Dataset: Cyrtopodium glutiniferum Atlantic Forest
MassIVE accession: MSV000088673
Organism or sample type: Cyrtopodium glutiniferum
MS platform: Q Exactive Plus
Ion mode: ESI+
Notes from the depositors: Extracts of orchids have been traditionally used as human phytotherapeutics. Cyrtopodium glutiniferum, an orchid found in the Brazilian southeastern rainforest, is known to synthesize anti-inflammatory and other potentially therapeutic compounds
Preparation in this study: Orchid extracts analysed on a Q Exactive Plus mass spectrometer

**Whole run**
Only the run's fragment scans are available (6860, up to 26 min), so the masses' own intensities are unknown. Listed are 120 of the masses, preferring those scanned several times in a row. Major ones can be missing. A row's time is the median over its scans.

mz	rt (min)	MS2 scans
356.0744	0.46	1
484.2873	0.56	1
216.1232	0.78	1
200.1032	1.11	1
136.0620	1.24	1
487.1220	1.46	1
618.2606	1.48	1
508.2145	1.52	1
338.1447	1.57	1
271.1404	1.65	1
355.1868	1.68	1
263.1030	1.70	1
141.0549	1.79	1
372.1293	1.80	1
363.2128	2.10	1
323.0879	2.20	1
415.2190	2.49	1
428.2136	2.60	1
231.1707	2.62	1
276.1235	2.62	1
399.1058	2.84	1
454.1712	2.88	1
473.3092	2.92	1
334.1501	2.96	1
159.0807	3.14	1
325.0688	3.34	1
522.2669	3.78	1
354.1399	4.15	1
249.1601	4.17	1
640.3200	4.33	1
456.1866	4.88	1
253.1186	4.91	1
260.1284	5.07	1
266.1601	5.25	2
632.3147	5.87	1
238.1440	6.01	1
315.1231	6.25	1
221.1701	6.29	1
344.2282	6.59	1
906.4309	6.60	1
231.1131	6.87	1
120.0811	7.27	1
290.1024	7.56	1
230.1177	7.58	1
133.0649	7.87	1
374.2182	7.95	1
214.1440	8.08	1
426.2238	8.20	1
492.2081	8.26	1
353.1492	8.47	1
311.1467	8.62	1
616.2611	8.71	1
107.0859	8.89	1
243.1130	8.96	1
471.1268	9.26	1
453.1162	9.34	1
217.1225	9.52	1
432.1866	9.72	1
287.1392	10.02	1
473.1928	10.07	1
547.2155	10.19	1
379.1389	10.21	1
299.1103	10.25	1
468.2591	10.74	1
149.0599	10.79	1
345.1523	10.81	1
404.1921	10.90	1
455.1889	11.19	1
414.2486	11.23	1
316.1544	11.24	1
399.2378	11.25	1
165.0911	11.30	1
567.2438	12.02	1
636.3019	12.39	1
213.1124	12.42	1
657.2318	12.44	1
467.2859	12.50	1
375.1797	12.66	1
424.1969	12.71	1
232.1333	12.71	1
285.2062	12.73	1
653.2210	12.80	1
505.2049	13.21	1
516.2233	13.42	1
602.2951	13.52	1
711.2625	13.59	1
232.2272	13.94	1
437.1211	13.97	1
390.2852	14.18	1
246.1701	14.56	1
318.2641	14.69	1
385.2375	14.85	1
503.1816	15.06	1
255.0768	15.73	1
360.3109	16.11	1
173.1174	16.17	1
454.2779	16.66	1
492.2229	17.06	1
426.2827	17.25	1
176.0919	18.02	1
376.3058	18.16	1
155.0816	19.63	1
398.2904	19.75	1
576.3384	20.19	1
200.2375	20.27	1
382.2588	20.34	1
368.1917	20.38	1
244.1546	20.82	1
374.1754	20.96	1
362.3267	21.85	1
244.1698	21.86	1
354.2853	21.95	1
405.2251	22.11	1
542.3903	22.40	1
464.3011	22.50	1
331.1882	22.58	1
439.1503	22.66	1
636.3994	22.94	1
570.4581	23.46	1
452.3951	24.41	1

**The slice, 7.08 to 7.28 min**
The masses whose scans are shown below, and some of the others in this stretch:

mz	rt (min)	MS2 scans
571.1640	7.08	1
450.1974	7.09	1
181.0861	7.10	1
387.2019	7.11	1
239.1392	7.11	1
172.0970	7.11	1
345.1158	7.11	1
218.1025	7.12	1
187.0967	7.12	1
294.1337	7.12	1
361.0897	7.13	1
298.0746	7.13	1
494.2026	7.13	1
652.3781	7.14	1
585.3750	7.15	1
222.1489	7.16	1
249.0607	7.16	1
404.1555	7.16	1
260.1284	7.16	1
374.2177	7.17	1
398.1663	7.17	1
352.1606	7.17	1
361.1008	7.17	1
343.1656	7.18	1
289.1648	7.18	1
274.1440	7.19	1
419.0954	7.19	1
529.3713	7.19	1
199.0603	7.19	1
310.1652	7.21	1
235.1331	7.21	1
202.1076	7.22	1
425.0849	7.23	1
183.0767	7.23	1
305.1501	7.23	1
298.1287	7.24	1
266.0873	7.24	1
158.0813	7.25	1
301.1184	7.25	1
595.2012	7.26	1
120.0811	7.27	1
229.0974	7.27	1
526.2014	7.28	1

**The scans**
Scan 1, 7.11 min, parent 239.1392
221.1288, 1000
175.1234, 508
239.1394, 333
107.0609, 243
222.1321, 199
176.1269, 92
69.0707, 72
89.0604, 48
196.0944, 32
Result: Likely formula C12H18N2O3 ([M+H]+, ion C12H19N2O3+). Confidence 0.94.
Annotated peaks: 69.0707 C5H9+ (loss of C7H10N2O3); 107.0609 C6H7N2+ (loss of C6H12O3); 175.1234 C11H15N2+ (loss of CH2O2 + H2O); 221.1288 C12H17N2O2+ (loss of H2O); 239.1394 C12H19N2O3+ (precursor)

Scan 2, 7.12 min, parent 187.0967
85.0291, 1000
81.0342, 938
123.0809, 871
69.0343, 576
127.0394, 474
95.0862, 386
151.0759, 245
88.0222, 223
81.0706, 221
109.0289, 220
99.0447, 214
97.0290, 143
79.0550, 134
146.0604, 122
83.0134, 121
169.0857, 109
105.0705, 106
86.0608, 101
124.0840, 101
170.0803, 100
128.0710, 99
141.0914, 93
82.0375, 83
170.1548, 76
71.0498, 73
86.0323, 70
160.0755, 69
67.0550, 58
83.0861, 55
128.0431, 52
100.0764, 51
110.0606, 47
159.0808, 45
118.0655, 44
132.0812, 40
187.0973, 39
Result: Composition C9H15O4+; not identified further. Confidence 0.99.
Annotated peaks: 67.0550 C5H7+ (loss of C4H8O4); 69.0343 C4H5O+ (loss of C5H10O3); 71.0498 C4H7O+ (loss of C5H8O3); 79.0550 C6H7+ (loss of C3H8O4); 81.0342 C5H5O+ (loss of C4H10O3); 81.0706 C6H9+ (loss of C3H6O4); 83.0134 C4H3O2+ (loss of C5H12O2); 83.0861 C6H11+ (loss of C3H4O4); 85.0291 C4H5O2+ (loss of C5H10O2); 95.0862 C7H11+ (loss of C2H4O4); 97.0290 C5H5O2+ (loss of C4H10O2); 99.0447 C5H7O2+ (loss of C4H8O2); 105.0705 C8H9+; 109.0289 C6H5O2+; 123.0809 C8H11O+ (loss of CH2O2 + H2O); 127.0394 C6H7O3+ (loss of C3H8O); 141.0914 C8H13O2+ (loss of CH2O2); 151.0759 C9H11O2+ (loss of 2 H2O); 169.0857 C9H13O3+ (loss of H2O); 187.0973 C9H15O4+ (precursor)

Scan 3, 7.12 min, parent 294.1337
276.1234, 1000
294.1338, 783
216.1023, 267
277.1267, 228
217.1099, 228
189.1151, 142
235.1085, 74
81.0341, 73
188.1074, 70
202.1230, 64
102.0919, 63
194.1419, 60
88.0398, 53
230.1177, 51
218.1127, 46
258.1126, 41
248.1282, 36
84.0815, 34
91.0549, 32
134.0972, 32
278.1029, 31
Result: Likely formula C15H19NO5 ([M+H]+, ion C15H20NO5+). Confidence 0.72.
Annotated peaks: 81.0341 C5H5O+; 88.0398 C3H6NO2+; 102.0919 C5H12NO+ (loss of C10H8O4); 188.1074 C12H14NO+ (loss of C3H6O4); 189.1151 C12H15NO+•; 202.1230 C13H16NO+ (loss of C2H4O4); 216.1023 C13H14NO2+ (loss of C2H6O3); 217.1099 C13H15NO2+•; 230.1177 C14H16NO2+ (loss of CH2O2 + H2O); 258.1126 C15H16NO3+ (loss of 2 H2O); 276.1234 C15H18NO4+ (loss of H2O); 294.1338 C15H20NO5+ (precursor)

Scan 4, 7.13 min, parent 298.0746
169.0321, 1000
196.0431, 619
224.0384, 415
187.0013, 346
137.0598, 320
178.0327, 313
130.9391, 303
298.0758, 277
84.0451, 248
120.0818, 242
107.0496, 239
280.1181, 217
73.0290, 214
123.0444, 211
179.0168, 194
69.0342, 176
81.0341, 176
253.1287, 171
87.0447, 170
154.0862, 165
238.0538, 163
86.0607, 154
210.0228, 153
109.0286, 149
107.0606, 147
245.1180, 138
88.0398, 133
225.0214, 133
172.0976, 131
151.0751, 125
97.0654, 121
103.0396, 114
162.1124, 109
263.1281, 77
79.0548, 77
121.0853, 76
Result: Composition C13H16NO5S+; not identified further. Confidence 0.94.
Annotated peaks: 69.0342 C4H5O+; 73.0290 C3H5O2+; 79.0548 C6H7+; 81.0341 C5H5O+; 84.0451 C4H6NO+; 86.0607 C4H8NO+; 87.0447 C4H7O2+; 88.0398 C3H6NO2+; 97.0654 C6H9O+; 103.0396 C4H7O3+ (loss of C9H9NO2S); 107.0496 C7H7O+ (loss of C6H9NO4S); 109.0286 C6H5O2+ (loss of C7H11NO3S); 120.0818 C8H10N+ (loss of C5H6O5S); 123.0444 C7H7O2+ (loss of C6H9NO3S); 137.0598 C8H9O2+ (loss of C5H7NO3S); 151.0751 C9H11O2+ (loss of C4H5NO3S); 154.0862 C8H12NO2+ (loss of C5H4O3S); 169.0321 C8H9O2S+ (loss of C5H7NO3); 178.0327 C9H8NOS+ (loss of C4H8O4); 179.0168 C9H7O2S+ (loss of C4H9NO3); 196.0431 C9H10NO2S+ (loss of C4H6O3); 210.0228 C9H8NO3S+ (loss of C4H8O2); 224.0384 C10H10NO3S+ (loss of C3H6O2); 238.0538 C11H12NO3S+ (loss of C2H4O2); 298.0758 C13H16NO5S+ (precursor)

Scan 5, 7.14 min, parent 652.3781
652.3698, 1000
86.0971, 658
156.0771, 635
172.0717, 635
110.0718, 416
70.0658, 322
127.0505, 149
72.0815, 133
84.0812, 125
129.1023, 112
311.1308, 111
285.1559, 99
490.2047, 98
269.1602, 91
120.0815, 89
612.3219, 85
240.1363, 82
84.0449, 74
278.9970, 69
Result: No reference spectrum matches. No formula scored well. Fragments with one fitting formula: 156.0771 C6H10N3O2+, 129.1023 C6H13N2O+, 127.0505 C5H7N2O2+, 120.0815 C8H10N+, 110.0718 C5H8N3+, 86.0971 C5H12N+, 84.0812 C5H10N+, 84.0449 C4H6NO+, 72.0815 C4H10N+, 70.0658 C4H8N+.

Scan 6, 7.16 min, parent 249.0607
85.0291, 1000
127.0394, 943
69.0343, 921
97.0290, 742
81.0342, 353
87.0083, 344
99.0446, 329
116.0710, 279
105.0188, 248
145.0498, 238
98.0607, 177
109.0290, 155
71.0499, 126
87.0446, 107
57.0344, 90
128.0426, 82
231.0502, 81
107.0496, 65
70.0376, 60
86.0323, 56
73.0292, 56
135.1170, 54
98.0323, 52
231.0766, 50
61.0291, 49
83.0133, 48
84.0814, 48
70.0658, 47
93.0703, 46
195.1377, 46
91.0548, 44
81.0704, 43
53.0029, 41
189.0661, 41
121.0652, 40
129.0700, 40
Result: Composition C9H13O8+; not identified further. Confidence 0.96.
Annotated peaks: 53.0029 C3HO+ (loss of C6H12O7); 57.0344 C3H5O+ (loss of C6H8O7); 61.0291 C2H5O2+ (loss of C7H8O6); 69.0343 C4H5O+ (loss of C5H8O7); 71.0499 C4H7O+ (loss of C5H6O7); 73.0292 C3H5O2+ (loss of C6H8O6); 81.0342 C5H5O+ (loss of C4H8O7); 81.0704 C6H9+ (loss of C3H4O8); 83.0133 C4H3O2+ (loss of C5H10O6); 85.0291 C4H5O2+ (loss of C5H8O6); 87.0083 C3H3O3+ (loss of C6H10O5); 87.0446 C4H7O2+ (loss of C5H6O6); 91.0548 C7H7+ (loss of C2H6O8); 93.0703 C7H9+ (loss of C2H4O8); 97.0290 C5H5O2+ (loss of C4H8O6); 99.0446 C5H7O2+ (loss of C4H6O6); 105.0188 C3H5O4+ (loss of C6H8O4); 107.0496 C7H7O+ (loss of C2H6O7); 109.0290 C6H5O2+ (loss of C3H8O6); 127.0394 C6H7O3+ (loss of C3H6O5); 145.0498 C6H9O4+ (loss of C3H4O4); 231.0502 C9H11O7+ (loss of H2O)

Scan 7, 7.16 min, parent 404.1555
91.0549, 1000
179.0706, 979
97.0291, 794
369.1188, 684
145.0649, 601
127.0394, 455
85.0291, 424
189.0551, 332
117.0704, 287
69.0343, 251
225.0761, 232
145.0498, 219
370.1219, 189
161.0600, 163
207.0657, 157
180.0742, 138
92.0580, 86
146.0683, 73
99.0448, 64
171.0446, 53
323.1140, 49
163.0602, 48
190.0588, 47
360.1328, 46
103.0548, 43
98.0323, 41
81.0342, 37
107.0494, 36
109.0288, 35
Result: Likely formula C17H22O10 ([M+NH4]+, ion C17H26NO10+). Confidence 0.99.
Annotated peaks: 69.0343 C4H5O+; 85.0291 C4H5O2+; 91.0549 C7H7+; 97.0291 C5H5O2+; 99.0448 C5H7O2+; 103.0548 C8H7+; 117.0704 C9H9+; 127.0394 C6H7O3+; 145.0498 C6H9O4+; 145.0649 C10H9O+; 161.0600 C10H9O2+; 163.0602 C6H11O5+; 171.0446 C11H7O2+; 179.0706 C10H11O3+; 189.0551 C11H9O3+; 207.0657 C11H11O4+ (loss of C6H15NO6); 225.0761 C11H13O5+ (loss of C6H13NO5); 323.1140 C16H19O7+; 369.1188 C17H21O9+ (loss of H2O + NH3)

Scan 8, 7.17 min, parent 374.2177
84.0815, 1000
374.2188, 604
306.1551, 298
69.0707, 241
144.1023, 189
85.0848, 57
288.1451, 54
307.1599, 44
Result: Tentative composition C18H32NO7+. Confidence 0.66.
Annotated peaks: 69.0707 C5H9+; 84.0815 C5H10N+; 144.1023 C7H14NO2+; 288.1451 C13H22NO6+ (loss of C5H10O); 306.1551 C13H24NO7+ (loss of C5H8); 374.2188 C18H32NO7+ (precursor)

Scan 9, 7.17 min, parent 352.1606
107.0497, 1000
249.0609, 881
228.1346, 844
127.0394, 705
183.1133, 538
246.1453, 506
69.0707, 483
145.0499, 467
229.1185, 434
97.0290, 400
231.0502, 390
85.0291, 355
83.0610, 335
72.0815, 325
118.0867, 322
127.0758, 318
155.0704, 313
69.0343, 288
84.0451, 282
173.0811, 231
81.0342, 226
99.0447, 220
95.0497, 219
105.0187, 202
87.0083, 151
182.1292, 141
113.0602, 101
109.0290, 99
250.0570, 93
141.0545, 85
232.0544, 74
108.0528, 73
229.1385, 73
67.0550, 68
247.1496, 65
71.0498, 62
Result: Composition C14H26NO9+; not identified further. Confidence 0.99.
Annotated peaks: 67.0550 C5H7+; 69.0343 C4H5O+; 69.0707 C5H9+; 71.0498 C4H7O+; 81.0342 C5H5O+; 85.0291 C4H5O2+; 87.0083 C3H3O3+; 95.0497 C6H7O+; 97.0290 C5H5O2+; 99.0447 C5H7O2+; 105.0187 C3H5O4+; 107.0497 C7H7O+; 109.0290 C6H5O2+; 113.0602 C6H9O2+; 127.0394 C6H7O3+; 127.0758 C7H11O2+; 141.0545 C7H9O3+; 145.0499 C6H9O4+; 155.0704 C8H11O3+ (loss of C6H15NO6); 173.0811 C8H13O4+ (loss of C6H13NO5); 249.0609 C9H13O8+ (loss of C5H13NO); 250.0570 C8H12NO8+ (loss of C6H14O)

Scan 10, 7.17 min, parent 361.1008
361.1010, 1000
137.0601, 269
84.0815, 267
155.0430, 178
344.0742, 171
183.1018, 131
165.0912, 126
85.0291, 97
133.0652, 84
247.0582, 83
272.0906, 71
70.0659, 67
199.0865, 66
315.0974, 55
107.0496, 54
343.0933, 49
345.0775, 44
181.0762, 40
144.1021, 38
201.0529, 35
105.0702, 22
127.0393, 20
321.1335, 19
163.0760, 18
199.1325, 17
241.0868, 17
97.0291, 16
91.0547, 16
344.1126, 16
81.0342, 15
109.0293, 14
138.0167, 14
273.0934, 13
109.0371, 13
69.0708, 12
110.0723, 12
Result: Likely formula C15H18N2O7 ([M+Na]+, ion C15H18N2NaO7+). Confidence 0.94.
Annotated peaks: 69.0708 C5H9+; 70.0659 C4H8N+; 81.0342 C5H5O+; 84.0815 C5H10N+; 85.0291 C4H5O2+; 91.0547 C7H7+; 97.0291 C5H5O2+; 105.0702 C8H9+; 107.0496 C7H7O+; 109.0293 C6H5O2+; 109.0371 C3H6N2NaO+; 127.0393 C6H7O3+; 133.0652 C9H9O+; 137.0601 C8H9O2+; 138.0167 C4H5NNaO3+; 144.1021 C7H14NO2+; 155.0430 C4H8N2NaO3+; 163.0760 C10H11O2+ (loss of C5H7N2NaO5); 165.0912 C10H13O2+ (loss of C5H5N2NaO5); 181.0762 C12H9N2+; 183.1018 C10H15O3+ (loss of C5H3N2NaO4); 199.0865 C12H11N2O+ (loss of C3H7NaO6); 201.0529 C10H10NaO3+ (loss of C5H8N2O4); 247.0582 C11H12NaO5+ (loss of C4H6N2O2); 272.0906 C13H15NNaO4+ (loss of C2H3NO3); 315.0974 C14H16N2NaO5+ (loss of CH2O2); 361.1010 C15H18N2NaO7+ (precursor)

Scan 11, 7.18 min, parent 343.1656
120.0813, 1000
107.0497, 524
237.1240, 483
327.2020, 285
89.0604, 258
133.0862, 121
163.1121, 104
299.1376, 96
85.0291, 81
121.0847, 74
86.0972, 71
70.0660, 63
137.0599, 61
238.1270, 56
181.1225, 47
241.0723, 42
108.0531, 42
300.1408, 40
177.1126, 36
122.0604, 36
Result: Likely formula C19H22N2O4 ([M+H]+, ion C19H23N2O4+). Confidence 0.96.
Annotated peaks: 70.0660 C4H8N+; 85.0291 C4H5O2+; 86.0972 C5H12N+; 107.0497 C7H7O+; 120.0813 C8H10N+; 137.0599 C8H9O2+; 163.1121 C11H15O+ (loss of C8H8N2O3); 181.1225 C11H17O2+ (loss of C8H6N2O2); 237.1240 C12H17N2O3+ (loss of C7H6O)

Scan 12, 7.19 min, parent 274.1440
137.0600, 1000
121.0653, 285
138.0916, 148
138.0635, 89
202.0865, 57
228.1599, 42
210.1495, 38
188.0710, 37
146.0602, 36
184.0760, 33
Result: Likely formula C16H19NO3 ([M+H]+, ion C16H20NO3+). Confidence 1.00.
Annotated peaks: 121.0653 C8H9O+ (loss of C8H11NO2); 137.0600 C8H9O2+ (loss of C8H11NO); 138.0916 C8H12NO+ (loss of C8H8O2); 202.0865 C12H12NO2+ (loss of C4H8O)

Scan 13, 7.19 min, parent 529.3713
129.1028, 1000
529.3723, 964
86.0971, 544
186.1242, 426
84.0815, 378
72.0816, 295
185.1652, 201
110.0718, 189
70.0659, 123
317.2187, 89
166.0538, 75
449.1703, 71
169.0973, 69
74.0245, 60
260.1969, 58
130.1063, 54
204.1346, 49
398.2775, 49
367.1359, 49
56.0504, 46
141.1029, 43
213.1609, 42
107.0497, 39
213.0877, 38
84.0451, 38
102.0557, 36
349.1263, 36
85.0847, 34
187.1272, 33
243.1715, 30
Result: Likely formula C25H48N6O6 ([M+H]+, ion C25H49N6O6+). Confidence 0.98.
Annotated peaks: 56.0504 C3H6N+; 70.0659 C4H8N+; 72.0816 C4H10N+; 74.0245 C2H4NO2+; 84.0815 C5H10N+; 86.0971 C5H12N+; 110.0718 C5H8N3+; 129.1028 C6H13N2O+; 141.1029 C7H13N2O+; 169.0973 C8H13N2O2+; 185.1652 C10H21N2O+; 186.1242 C8H16N3O2+; 204.1346 C8H18N3O3+; 213.1609 C11H21N2O2+; 398.2775 C19H36N5O4+ (loss of C6H13NO2); 529.3723 C25H49N6O6+ (precursor)

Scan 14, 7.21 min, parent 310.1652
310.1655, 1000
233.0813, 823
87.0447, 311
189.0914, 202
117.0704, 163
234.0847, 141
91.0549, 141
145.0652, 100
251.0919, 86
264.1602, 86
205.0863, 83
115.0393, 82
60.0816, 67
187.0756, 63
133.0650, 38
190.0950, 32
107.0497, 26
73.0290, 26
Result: Composition C16H24NO5+; not identified further. Confidence 0.96.
Annotated peaks: 60.0816 C3H10N+; 87.0447 C4H7O2+; 91.0549 C7H7+; 115.0393 C5H7O3+ (loss of C11H17NO2); 117.0704 C9H9+ (loss of C7H15NO5); 133.0650 C9H9O+ (loss of C7H15NO4); 145.0652 C10H9O+ (loss of C6H15NO4); 189.0914 C12H13O2+ (loss of C4H11NO3); 205.0863 C12H13O3+ (loss of C4H11NO2); 233.0813 C13H13O4+; 251.0919 C13H15O5+ (loss of C3H9N); 264.1602 C15H22NO3+ (loss of CH2O2); 310.1655 C16H24NO5+ (precursor)

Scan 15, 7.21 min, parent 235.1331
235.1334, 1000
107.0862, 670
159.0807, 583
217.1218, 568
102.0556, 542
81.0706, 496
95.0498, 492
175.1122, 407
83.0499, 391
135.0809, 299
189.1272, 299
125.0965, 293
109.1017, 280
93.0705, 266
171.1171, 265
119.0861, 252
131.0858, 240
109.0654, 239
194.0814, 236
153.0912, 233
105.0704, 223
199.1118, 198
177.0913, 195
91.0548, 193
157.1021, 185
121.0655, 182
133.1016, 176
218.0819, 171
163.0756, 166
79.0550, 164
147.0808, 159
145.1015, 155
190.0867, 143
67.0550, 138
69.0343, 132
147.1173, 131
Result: Composition C14H19O3+; not identified further. Confidence 1.00.
Annotated peaks: 67.0550 C5H7+ (loss of C9H12O3); 69.0343 C4H5O+ (loss of C10H14O2); 79.0550 C6H7+ (loss of C8H12O3); 81.0706 C6H9+ (loss of C8H10O3); 83.0499 C5H7O+ (loss of C9H12O2); 91.0548 C7H7+ (loss of C7H12O3); 93.0705 C7H9+ (loss of C7H10O3); 95.0498 C6H7O+ (loss of C8H12O2); 105.0704 C8H9+ (loss of C6H10O3); 107.0862 C8H11+ (loss of C6H8O3); 109.0654 C7H9O+ (loss of C7H10O2); 109.1017 C8H13+ (loss of C6H6O3); 119.0861 C9H11+ (loss of C5H8O3); 121.0655 C8H9O+ (loss of C6H10O2); 125.0965 C8H13O+ (loss of C6H6O2); 131.0858 C10H11+ (loss of C4H8O3); 133.1016 C10H13+ (loss of C4H6O3); 135.0809 C9H11O+ (loss of C5H8O2); 145.1015 C11H13+ (loss of C3H6O3); 147.0808 C10H11O+ (loss of C4H8O2); 147.1173 C11H15+ (loss of C3H4O3); 153.0912 C9H13O2+ (loss of C5H6O); 157.1021 C12H13+ (loss of C2H6O3); 159.0807 C11H11O+ (loss of C3H8O2); 163.0756 C10H11O2+ (loss of C4H8O); 171.1171 C13H15+ (loss of CH2O2 + H2O); 175.1122 C12H15O+ (loss of C2H4O2); 177.0913 C11H13O2+ (loss of C3H6O); 189.1272 C13H17O+ (loss of CH2O2); 199.1118 C14H15O+ (loss of 2 H2O); 235.1334 C14H19O3+ (precursor)

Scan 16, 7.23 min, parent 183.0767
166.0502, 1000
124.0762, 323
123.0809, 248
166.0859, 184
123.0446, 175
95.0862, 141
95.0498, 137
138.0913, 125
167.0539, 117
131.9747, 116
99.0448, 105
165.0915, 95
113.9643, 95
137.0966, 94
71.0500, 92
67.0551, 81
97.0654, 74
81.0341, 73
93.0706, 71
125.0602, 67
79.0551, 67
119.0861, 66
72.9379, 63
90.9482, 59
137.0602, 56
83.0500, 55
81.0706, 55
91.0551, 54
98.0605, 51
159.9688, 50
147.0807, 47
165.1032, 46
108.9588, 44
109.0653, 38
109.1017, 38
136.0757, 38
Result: Tentative composition C8H11N2O3+. Confidence 0.84.
Annotated peaks: 67.0551 C5H7+ (loss of C3H4N2O3); 71.0500 C4H7O+ (loss of C4H4N2O2); 79.0551 C6H7+ (loss of C2H4N2O3); 81.0341 C5H5O+ (loss of C3H6N2O2); 81.0706 C6H9+ (loss of C2H2N2O3); 83.0500 C5H7O+ (loss of C3H4N2O2); 91.0551 C7H7+ (loss of CH4N2O3); 93.0706 C7H9+ (loss of CH2N2O3); 95.0498 C6H7O+ (loss of C2H4N2O2); 95.0862 C7H11+ (loss of CN2O3); 97.0654 C6H9O+ (loss of C2H2N2O2); 98.0605 C5H8NO+ (loss of C3H3NO2); 99.0448 C5H7O2+ (loss of C3H4N2O); 123.0446 C7H7O2+ (loss of CH4N2O); 124.0762 C7H10NO+ (loss of CHNO2); 125.0602 C7H9O2+ (loss of CH2N2O); 166.0502 C8H8NO3+ (loss of NH3)

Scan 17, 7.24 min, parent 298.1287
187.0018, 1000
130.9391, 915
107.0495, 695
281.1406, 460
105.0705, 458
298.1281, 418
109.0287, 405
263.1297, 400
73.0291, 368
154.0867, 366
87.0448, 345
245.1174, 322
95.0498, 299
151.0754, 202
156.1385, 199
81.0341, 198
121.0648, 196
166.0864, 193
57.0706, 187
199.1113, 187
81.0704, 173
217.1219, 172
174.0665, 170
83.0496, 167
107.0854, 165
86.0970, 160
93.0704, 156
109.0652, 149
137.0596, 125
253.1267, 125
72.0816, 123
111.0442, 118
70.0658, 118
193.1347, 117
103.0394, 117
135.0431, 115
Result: Tentative composition C14H20NO6+. Confidence 0.63.
Annotated peaks: 57.0706 C4H9+; 70.0658 C4H8N+; 72.0816 C4H10N+; 73.0291 C3H5O2+; 81.0341 C5H5O+; 81.0704 C6H9+; 83.0496 C5H7O+; 86.0970 C5H12N+; 87.0448 C4H7O2+; 93.0704 C7H9+; 95.0498 C6H7O+; 103.0394 C4H7O3+ (loss of C10H13NO3); 105.0705 C8H9+ (loss of C6H11NO6); 107.0495 C7H7O+ (loss of C7H13NO5); 107.0854 C8H11+ (loss of C6H9NO6); 109.0287 C6H5O2+ (loss of C8H15NO4); 109.0652 C7H9O+ (loss of C7H11NO5); 111.0442 C6H7O2+ (loss of C8H13NO4); 121.0648 C8H9O+ (loss of C6H11NO5); 137.0596 C8H9O2+ (loss of C6H11NO4); 151.0754 C9H11O2+ (loss of C5H9NO4); 154.0867 C8H12NO2+ (loss of C6H8O4); 166.0864 C9H12NO2+ (loss of C5H8O4); 298.1281 C14H20NO6+ (precursor)

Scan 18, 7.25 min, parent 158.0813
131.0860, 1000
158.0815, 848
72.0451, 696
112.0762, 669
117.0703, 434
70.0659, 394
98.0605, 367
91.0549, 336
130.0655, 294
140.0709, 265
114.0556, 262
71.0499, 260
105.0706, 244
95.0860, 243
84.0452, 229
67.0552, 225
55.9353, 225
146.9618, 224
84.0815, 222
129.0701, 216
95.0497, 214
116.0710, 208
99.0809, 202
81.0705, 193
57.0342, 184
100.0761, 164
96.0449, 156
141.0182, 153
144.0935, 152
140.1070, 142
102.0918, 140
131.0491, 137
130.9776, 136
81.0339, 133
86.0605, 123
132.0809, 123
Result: Likely formula C7H11NO3 ([M+H]+, ion C7H12NO3+). Confidence 0.74.
Annotated peaks: 57.0342 C3H5O+ (loss of C4H7NO2); 67.0552 C5H7+ (loss of C2H5NO3); 70.0659 C4H8N+ (loss of C3H4O3); 71.0499 C4H7O+ (loss of C3H5NO2); 72.0451 C3H6NO+ (loss of C4H6O2); 81.0339 C5H5O+ (loss of C2H7NO2); 81.0705 C6H9+ (loss of CH3NO3); 84.0452 C4H6NO+ (loss of C3H6O2); 84.0815 C5H10N+ (loss of C2H2O3); 86.0605 C4H8NO+ (loss of C3H4O2); 95.0497 C6H7O+ (loss of CH5NO2); 96.0449 C5H6NO+ (loss of C2H6O2); 98.0605 C5H8NO+ (loss of C2H4O2); 99.0809 C6H11O+ (loss of CHNO2); 100.0761 C5H10NO+ (loss of C2H2O2); 102.0918 C5H12NO+ (loss of C2O2); 112.0762 C6H10NO+ (loss of CH2O2); 114.0556 C5H8NO2+ (loss of C2H4O); 116.0710 C5H10NO2+ (loss of C2H2O); 140.0709 C7H10NO2+ (loss of H2O); 158.0815 C7H12NO3+ (precursor)

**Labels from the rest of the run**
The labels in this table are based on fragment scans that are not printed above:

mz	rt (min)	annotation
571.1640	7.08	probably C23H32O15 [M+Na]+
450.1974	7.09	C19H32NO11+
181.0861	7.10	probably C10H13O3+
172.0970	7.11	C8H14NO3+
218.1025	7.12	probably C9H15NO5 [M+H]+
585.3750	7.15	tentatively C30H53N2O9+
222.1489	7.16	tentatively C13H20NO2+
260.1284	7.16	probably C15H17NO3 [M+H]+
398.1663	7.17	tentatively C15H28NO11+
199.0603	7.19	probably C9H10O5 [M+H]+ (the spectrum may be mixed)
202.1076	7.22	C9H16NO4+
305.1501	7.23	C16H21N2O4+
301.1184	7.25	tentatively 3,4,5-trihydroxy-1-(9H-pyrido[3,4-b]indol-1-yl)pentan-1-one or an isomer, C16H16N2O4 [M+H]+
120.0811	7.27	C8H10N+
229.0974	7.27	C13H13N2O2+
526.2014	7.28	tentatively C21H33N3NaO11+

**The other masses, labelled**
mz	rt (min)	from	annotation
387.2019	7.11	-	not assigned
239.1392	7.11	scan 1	probably C12H18N2O3 [M+H]+
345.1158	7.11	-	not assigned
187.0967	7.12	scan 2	C9H15O4+
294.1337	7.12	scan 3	probably C15H19NO5 [M+H]+
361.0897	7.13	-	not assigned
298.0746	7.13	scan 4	C13H16NO5S+
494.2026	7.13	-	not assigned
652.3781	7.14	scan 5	not assigned
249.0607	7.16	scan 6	C9H13O8+
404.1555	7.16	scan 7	probably C17H22O10 [M+NH4]+
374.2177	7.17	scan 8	tentatively C18H32NO7+
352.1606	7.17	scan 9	C14H26NO9+
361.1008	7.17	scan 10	probably C15H18N2O7 [M+Na]+
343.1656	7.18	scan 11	probably C19H22N2O4 [M+H]+
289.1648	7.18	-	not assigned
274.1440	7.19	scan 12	probably C16H19NO3 [M+H]+
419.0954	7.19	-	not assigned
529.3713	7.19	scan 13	probably C25H48N6O6 [M+H]+
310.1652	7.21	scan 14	C16H24NO5+
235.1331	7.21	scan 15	C14H19O3+
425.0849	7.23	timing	probably [M+K]+ of the molecule that gives 404.1555 (C17H22O10)
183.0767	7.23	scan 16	tentatively C8H11N2O3+
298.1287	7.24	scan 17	tentatively C14H20NO6+
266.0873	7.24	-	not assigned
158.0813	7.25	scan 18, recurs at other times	probably C7H11NO3 [M+H]+ (perhaps background, or a peak's tail)
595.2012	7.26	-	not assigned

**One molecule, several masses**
- At 7.16 min, 2 masses probably come from one molecule, C17H22O10: 404.1555 [M+NH4]+ and 425.0849 [M+K]+.